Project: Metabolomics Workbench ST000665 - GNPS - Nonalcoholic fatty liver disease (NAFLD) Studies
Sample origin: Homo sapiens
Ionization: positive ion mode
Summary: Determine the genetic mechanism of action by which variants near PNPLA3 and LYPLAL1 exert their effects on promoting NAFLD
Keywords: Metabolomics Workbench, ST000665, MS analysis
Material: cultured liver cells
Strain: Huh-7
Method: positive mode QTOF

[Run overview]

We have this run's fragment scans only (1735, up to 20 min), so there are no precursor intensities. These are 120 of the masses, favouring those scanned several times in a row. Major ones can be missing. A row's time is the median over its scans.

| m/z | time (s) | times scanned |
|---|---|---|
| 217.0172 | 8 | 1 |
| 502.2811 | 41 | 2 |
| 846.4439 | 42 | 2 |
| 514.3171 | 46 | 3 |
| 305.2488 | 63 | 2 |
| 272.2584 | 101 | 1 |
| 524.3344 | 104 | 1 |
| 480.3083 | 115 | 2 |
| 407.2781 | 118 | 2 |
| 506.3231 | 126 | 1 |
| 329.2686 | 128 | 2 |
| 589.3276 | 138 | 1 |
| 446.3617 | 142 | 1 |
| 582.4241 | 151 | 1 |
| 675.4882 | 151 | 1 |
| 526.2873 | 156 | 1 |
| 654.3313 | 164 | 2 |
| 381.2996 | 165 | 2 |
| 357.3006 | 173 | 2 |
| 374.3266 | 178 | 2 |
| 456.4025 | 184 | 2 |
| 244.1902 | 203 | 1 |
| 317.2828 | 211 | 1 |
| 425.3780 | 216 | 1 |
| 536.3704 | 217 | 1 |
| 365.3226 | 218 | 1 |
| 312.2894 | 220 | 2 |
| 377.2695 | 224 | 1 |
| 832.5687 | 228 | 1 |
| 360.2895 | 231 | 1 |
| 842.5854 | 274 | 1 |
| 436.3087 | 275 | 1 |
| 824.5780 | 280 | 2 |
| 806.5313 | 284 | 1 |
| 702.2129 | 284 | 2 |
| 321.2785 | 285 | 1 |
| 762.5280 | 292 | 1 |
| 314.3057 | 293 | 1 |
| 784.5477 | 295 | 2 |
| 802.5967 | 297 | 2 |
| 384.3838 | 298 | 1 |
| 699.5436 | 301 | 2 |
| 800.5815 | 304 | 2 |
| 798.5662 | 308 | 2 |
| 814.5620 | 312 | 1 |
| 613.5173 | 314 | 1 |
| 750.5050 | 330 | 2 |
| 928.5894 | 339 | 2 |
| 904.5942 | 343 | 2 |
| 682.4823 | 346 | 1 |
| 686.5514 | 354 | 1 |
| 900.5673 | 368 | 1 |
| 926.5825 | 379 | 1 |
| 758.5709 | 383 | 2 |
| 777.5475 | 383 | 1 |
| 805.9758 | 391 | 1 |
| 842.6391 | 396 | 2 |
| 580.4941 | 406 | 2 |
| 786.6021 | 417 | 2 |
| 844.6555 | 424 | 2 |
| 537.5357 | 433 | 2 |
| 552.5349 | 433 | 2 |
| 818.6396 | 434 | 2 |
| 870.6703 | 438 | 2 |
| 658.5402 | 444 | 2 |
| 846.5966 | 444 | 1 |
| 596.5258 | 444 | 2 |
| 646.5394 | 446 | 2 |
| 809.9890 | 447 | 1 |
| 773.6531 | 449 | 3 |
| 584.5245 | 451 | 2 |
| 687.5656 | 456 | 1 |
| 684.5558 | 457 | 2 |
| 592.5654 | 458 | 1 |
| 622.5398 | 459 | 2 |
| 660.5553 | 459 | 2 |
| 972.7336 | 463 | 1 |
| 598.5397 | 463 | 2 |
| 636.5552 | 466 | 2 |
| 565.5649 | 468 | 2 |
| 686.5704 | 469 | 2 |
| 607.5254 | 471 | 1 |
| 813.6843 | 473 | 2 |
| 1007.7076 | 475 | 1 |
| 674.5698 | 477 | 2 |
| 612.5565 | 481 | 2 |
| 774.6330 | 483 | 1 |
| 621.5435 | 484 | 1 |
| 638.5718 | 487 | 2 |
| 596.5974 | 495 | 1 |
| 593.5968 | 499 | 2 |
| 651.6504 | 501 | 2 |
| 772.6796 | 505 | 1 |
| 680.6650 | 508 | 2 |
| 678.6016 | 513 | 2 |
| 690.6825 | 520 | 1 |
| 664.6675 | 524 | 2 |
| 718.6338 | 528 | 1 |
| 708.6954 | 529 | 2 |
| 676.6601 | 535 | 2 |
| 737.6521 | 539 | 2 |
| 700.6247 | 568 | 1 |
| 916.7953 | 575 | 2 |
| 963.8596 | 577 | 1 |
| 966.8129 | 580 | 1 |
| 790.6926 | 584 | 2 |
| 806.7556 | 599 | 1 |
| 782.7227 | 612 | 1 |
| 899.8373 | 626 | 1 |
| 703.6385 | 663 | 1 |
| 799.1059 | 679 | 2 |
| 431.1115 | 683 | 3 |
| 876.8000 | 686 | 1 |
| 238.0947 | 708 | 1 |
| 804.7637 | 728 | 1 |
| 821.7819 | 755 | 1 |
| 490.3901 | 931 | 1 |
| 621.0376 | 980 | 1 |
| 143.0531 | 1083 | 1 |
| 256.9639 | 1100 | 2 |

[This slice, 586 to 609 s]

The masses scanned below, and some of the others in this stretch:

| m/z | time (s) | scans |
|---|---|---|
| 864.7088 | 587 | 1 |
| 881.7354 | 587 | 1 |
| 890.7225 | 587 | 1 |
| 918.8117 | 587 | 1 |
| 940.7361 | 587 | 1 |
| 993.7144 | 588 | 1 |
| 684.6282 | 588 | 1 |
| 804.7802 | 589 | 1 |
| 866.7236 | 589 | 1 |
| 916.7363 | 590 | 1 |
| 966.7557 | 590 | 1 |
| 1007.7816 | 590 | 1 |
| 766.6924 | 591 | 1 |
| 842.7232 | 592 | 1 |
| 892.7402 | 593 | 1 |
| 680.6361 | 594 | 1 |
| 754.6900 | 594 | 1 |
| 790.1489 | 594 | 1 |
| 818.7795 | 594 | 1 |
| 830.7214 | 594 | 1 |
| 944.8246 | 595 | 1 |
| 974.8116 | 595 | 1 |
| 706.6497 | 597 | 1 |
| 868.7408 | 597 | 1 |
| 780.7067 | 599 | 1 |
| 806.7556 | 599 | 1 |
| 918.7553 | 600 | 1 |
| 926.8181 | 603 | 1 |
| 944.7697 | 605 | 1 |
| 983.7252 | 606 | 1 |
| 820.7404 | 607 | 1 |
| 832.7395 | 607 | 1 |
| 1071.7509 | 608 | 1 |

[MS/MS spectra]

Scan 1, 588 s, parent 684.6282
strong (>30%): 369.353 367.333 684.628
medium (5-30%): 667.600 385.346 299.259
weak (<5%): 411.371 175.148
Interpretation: Best ion formula, uncertain: C45H82NO3+.
Chance of each structure for C45H78O3 [M+NH4]+: CCCCCCCCC=CCCCCCCCC(=O)OC1CC(O)CC2=CCC3C4CCC(C(C)CCCC(C)C)C4(C)CCC3C21C 17% | CCCCCCCCC=CCCCCCCCC(=O)OC1CCC2(C)C(=CC(O)C3C2CCC2(C)C(C(C)CCCC(C)C)CCC32)C1 12% | CCCCCCCCC=CCCCCCCCC(=O)OC1C=C2CC(O)CCC2(C)C2CCC3(C)C(C(C)CCCC(C)C)CCC3C12 10% | not listed 61%
Fragment ions: 684.628 C45H82NO3+ precursor | 667.600 C45H79O3+ loss of NH3 | 385.346 C27H45O+ | 369.353 C27H45+ | 299.259 C18H35O3+ | 175.148 C13H19+

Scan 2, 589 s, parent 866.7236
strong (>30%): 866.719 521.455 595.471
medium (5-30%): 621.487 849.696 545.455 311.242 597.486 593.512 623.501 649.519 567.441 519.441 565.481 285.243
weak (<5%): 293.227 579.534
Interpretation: [M+NH4]+ of TG 52:7, C55H92O6 (rule-based lipid annotation).
Fragment ions: 866.719 C55H96NO6+ precursor | 849.696 C55H93O6+ loss of NH3 | 649.519 C43H69O4+ | 623.501 C41H67O4+ | 621.487 C41H65O4+ | 597.486 C39H65O4+ | 595.471 C39H63O4+ | 593.512 C37H69O5+ | 579.534 C37H71O4+ | 567.441 C37H59O4+ | 565.481 C35H65O5+ | 545.455 C35H61O4+ | 521.455 C33H61O4+ | 519.441 C33H59O4+ | 293.227 C22H29+ | 285.243 C17H33O3+

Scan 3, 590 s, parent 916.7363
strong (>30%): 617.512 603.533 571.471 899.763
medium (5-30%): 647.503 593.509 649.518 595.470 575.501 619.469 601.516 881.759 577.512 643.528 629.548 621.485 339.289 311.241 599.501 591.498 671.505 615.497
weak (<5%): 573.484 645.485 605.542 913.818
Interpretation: Lipid: TG 56:10 (C59H94O6, [M+NH4]+).
Fragment ions: 671.505 C45H67O4+ | 649.518 C43H69O4+ | 647.503 C43H67O4+ | 645.485 C43H65O4+ | 643.528 C41H71O5+ | 629.548 C41H73O4+ | 621.485 C41H65O4+ | 617.512 C39H69O5+ | 615.497 C39H67O5+ | 603.533 C39H71O4+ | 601.516 C39H69O4+ | 599.501 C39H67O4+ | 595.470 C39H63O4+ | 593.509 C44H65+ | 591.498 C37H67O5+ | 571.471 C37H63O4+ | 339.289 C21H39O3+

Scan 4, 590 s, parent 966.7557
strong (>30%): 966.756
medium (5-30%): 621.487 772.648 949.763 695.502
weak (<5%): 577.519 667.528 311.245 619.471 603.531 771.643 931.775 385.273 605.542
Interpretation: The ion is C63H100NO6+. Class: Glycerolipids.
Fragment ions: 966.756 C63H100NO6+ precursor | 772.648 C48H86NO6+ | 771.643 C56H83O+ | 695.502 C47H67O4+ | 667.528 C43H71O5+ | 621.487 C41H65O4+ | 619.471 C41H63O4+ | 577.519 C37H69O4+ | 385.273 C25H37O3+

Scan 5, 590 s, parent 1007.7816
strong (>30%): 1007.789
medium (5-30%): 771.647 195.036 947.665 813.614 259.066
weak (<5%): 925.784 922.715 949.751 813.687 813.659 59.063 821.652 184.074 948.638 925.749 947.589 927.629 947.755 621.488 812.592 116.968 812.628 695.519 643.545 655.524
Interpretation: The ion is C65H103N2O6+. This ion alone may not settle the call.
Fragment ions: 1007.789 C65H103N2O6+ precursor | 949.751 C63H99NO5+• | 947.755 C64H99O5+ loss of CH4N2O | 925.784 C62H103NO4+• | 922.715 C60H94N2O5+• | 813.659 C58H85O2+ | 813.614 C52H81N2O5+ | 695.519 C46H67N2O3+

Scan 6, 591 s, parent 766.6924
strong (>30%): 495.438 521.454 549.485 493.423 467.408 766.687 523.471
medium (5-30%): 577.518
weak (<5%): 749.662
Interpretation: [M+NH4]+ of TG 44:1, C47H88O6 (rule-based lipid annotation).
Fragment ions: 766.687 C47H92NO6+ precursor | 577.518 C37H69O4+ | 523.471 C33H63O4+ | 493.423 C31H57O4+ | 467.408 C29H55O4+

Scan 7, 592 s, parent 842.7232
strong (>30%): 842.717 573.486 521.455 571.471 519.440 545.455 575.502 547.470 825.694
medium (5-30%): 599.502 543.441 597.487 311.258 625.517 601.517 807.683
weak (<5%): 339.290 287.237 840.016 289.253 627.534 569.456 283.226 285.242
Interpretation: Level 3: TG 50:5 | C53H92O6 | [M+NH4]+.
Fragment ions: 842.717 C53H96NO6+ precursor | 825.694 C53H93O6+ loss of NH3 | 807.683 C53H91O5+ loss of H2O + NH3 | 627.534 C41H71O4+ | 625.517 C41H69O4+ | 601.517 C39H69O4+ | 599.502 C39H67O4+ | 597.487 C39H65O4+ | 575.502 C37H67O4+ | 573.486 C37H65O4+ | 571.471 C37H63O4+ | 569.456 C37H61O4+ | 547.470 C35H63O4+ | 545.455 C35H61O4+ | 543.441 C35H59O4+ | 521.455 C33H61O4+ | 519.440 C33H59O4+ | 339.290 C21H39O3+ | 311.258 C19H35O3+ | 289.253 C20H33O+ | 287.237 C20H31O+ | 285.242 C17H33O3+ | 283.226 C17H31O3+

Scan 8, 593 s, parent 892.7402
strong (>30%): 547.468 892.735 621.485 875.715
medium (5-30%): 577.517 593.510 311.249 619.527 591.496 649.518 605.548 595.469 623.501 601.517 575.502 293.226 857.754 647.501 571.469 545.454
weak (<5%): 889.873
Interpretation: [M+NH4]+ of TG 54:8, C57H94O6 (rule-based lipid annotation).
Fragment ions: 892.735 C57H98NO6+ precursor | 875.715 C57H95O6+ loss of NH3 | 649.518 C43H69O4+ | 647.501 C43H67O4+ | 623.501 C41H67O4+ | 619.527 C39H71O5+ | 605.548 C39H73O4+ | 601.517 C39H69O4+ | 591.496 C37H67O5+ | 577.517 C37H69O4+ | 575.502 C37H67O4+ | 571.469 C37H63O4+ | 293.226 C22H29+

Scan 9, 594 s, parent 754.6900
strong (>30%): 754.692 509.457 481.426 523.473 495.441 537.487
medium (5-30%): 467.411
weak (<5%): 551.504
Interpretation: [M+NH4]+ of TG 43:0, C46H88O6 (rule-based lipid annotation).
Fragment ions: 754.692 C46H92NO6+ precursor | 551.504 C35H67O4+ | 537.487 C34H65O4+ | 523.473 C33H63O4+ | 509.457 C32H61O4+ | 495.441 C31H59O4+ | 481.426 C30H57O4+ | 467.411 C29H55O4+

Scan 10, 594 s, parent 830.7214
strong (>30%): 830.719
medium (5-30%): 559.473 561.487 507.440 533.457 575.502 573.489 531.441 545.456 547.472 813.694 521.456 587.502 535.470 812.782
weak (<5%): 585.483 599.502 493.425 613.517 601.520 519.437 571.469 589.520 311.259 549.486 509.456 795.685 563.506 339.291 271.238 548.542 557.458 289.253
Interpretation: triacylglycerol; TG 49:4; C52H92O6; [M+NH4]+.
Fragment ions: 830.719 C52H96NO6+ precursor | 813.694 C52H93O6+ loss of NH3 | 795.685 C52H91O5+ loss of H2O + NH3 | 613.517 C40H69O4+ | 601.520 C39H69O4+ | 599.502 C39H67O4+ | 589.520 C38H69O4+ | 587.502 C38H67O4+ | 575.502 C37H67O4+ | 573.489 C37H65O4+ | 563.506 C36H67O4+ | 561.487 C36H65O4+ | 559.473 C36H63O4+ | 557.458 C36H61O4+ | 549.486 C35H65O4+ | 548.542 C36H70NO2+ | 547.472 C35H63O4+ | 545.456 C35H61O4+ | 535.470 C34H63O4+ | 533.457 C34H61O4+ | 531.441 C34H59O4+ | 521.456 C33H61O4+ | 509.456 C32H61O4+ | 507.440 C32H59O4+ | 493.425 C31H57O4+ | 339.291 C21H39O3+ | 311.259 C19H35O3+ | 289.253 C20H33O+

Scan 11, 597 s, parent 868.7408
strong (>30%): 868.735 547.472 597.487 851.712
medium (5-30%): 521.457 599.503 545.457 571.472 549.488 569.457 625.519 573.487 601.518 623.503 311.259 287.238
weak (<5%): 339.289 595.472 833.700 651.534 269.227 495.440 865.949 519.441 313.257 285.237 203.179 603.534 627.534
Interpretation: triacylglycerol; TG 52:6; C55H94O6; [M+NH4]+.
Fragment ions: 868.735 C55H98NO6+ precursor | 851.712 C55H95O6+ loss of NH3 | 833.700 C55H93O5+ loss of H2O + NH3 | 651.534 C43H71O4+ | 627.534 C41H71O4+ | 625.519 C41H69O4+ | 623.503 C41H67O4+ | 603.534 C39H71O4+ | 601.518 C39H69O4+ | 599.503 C39H67O4+ | 597.487 C39H65O4+ | 595.472 C39H63O4+ | 573.487 C37H65O4+ | 571.472 C37H63O4+ | 569.457 C37H61O4+ | 549.488 C35H65O4+ | 547.472 C35H63O4+ | 545.457 C35H61O4+ | 521.457 C33H61O4+ | 519.441 C33H59O4+ | 495.440 C31H59O4+ | 339.289 C21H39O3+ | 311.259 C19H35O3+ | 287.238 C20H31O+ | 269.227 C20H29+ | 203.179 C15H23+

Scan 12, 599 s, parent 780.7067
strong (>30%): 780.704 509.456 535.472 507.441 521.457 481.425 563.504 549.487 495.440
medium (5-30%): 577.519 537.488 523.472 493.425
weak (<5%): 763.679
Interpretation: [M+NH4]+ of TG 45:1, C48H90O6 (rule-based lipid annotation).
Fragment ions: 780.704 C48H94NO6+ precursor | 763.679 C48H91O6+ loss of NH3 | 577.519 C37H69O4+ | 563.504 C36H67O4+ | 549.487 C35H65O4+ | 537.488 C34H65O4+ | 535.472 C34H63O4+ | 523.472 C33H63O4+ | 521.457 C33H61O4+ | 509.456 C32H61O4+ | 507.441 C32H59O4+ | 495.440 C31H59O4+ | 493.425 C31H57O4+ | 481.425 C30H57O4+

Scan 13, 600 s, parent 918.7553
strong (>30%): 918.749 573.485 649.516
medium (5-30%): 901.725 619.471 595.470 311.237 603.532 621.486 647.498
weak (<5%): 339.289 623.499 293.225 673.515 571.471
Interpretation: Level 3: TG 56:9 | C59H96O6 | [M+NH4]+.
Fragment ions: 918.749 C59H100NO6+ precursor | 901.725 C59H97O6+ loss of NH3 | 649.516 C43H69O4+ | 621.486 C41H65O4+ | 619.471 C41H63O4+ | 603.532 C39H71O4+ | 595.470 C39H63O4+ | 573.485 C37H65O4+ | 571.471 C37H63O4+ | 339.289 C21H39O3+ | 311.237 C22H31O+ | 293.225 C22H29+

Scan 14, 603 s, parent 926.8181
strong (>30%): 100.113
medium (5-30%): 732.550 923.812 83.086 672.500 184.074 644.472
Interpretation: Fragments with one fitting formula: 100.113 C6H14N+, 83.086 C6H11+.

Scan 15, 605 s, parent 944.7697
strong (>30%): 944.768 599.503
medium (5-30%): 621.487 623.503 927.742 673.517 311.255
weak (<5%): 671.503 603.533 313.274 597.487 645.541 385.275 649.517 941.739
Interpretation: Lipid: TG 58:10 (C61H98O6, [M+NH4]+).
Fragment ions: 944.768 C61H102NO6+ precursor | 927.742 C61H99O6+ loss of NH3 | 673.517 C45H69O4+ | 671.503 C45H67O4+ | 649.517 C43H69O4+ | 623.503 C41H67O4+ | 621.487 C41H65O4+ | 603.533 C39H71O4+ | 599.503 C39H67O4+ | 597.487 C39H65O4+ | 385.275 C25H37O3+ | 313.274 C19H37O3+

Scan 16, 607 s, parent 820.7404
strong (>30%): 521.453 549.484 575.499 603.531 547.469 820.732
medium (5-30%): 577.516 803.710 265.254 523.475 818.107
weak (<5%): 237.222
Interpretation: Level 3: TG 48:2 | C51H94O6 | [M+NH4]+.
Fragment ions: 820.732 C51H98NO6+ precursor | 803.710 C51H95O6+ loss of NH3 | 523.475 C33H63O4+ | 265.254 C18H33O+ | 237.222 C16H29O+

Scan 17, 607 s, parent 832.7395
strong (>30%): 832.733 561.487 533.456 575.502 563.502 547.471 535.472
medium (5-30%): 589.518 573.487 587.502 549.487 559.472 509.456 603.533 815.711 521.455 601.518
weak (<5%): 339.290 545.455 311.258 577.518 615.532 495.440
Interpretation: Level 3: TG 49:3 | C52H94O6 | [M+NH4]+. Only the total of carbons and double bonds is known.
Fragment ions: 832.733 C52H98NO6+ precursor | 815.711 C52H95O6+ loss of NH3 | 615.532 C40H71O4+ | 603.533 C39H71O4+ | 601.518 C39H69O4+ | 589.518 C38H69O4+ | 587.502 C38H67O4+ | 577.518 C37H69O4+ | 575.502 C37H67O4+ | 573.487 C37H65O4+ | 563.502 C36H67O4+ | 561.487 C36H65O4+ | 559.472 C36H63O4+ | 549.487 C35H65O4+ | 547.471 C35H63O4+ | 545.455 C35H61O4+ | 535.472 C34H63O4+ | 533.456 C34H61O4+ | 521.455 C33H61O4+ | 509.456 C32H61O4+ | 495.440 C31H59O4+ | 339.290 C21H39O3+ | 311.258 C19H35O3+

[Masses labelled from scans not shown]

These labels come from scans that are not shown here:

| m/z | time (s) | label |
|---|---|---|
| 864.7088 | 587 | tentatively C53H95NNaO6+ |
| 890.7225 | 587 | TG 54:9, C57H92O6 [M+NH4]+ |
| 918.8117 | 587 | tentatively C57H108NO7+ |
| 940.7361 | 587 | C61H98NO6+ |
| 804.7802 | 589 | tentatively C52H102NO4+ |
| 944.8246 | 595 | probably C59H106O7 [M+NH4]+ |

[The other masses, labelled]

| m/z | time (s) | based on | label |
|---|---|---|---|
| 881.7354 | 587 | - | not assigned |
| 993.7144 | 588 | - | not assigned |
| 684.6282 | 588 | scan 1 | tentatively C45H82NO3+ |
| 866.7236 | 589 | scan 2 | TG 52:7, C55H92O6 [M+NH4]+ |
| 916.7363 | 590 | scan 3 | TG 56:10, C59H94O6 [M+NH4]+ |
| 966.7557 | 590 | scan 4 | C63H100NO6+ |
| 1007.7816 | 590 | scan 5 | probably C65H103N2O6+ |
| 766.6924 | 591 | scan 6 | TG 44:1, C47H88O6 [M+NH4]+ |
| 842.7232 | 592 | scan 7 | TG 50:5, C53H92O6 [M+NH4]+ |
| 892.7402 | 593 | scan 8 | TG 54:8, C57H94O6 [M+NH4]+ |
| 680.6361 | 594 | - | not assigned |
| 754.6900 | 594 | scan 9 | TG 43:0, C46H88O6 [M+NH4]+ |
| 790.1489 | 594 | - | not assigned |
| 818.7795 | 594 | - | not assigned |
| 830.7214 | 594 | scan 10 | TG 49:4, C52H92O6 [M+NH4]+ |
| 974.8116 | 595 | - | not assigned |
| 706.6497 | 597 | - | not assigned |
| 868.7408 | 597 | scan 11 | TG 52:6, C55H94O6 [M+NH4]+ |
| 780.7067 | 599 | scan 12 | TG 45:1, C48H90O6 [M+NH4]+ |
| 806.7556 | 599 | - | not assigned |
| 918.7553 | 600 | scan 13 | TG 56:9, C59H96O6 [M+NH4]+ |
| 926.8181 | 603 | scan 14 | not assigned |
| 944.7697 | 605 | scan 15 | TG 58:10, C61H98O6 [M+NH4]+ |
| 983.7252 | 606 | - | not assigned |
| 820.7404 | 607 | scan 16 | TG 48:2, C51H94O6 [M+NH4]+ |
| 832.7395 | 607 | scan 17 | TG 49:3, C52H94O6 [M+NH4]+ |
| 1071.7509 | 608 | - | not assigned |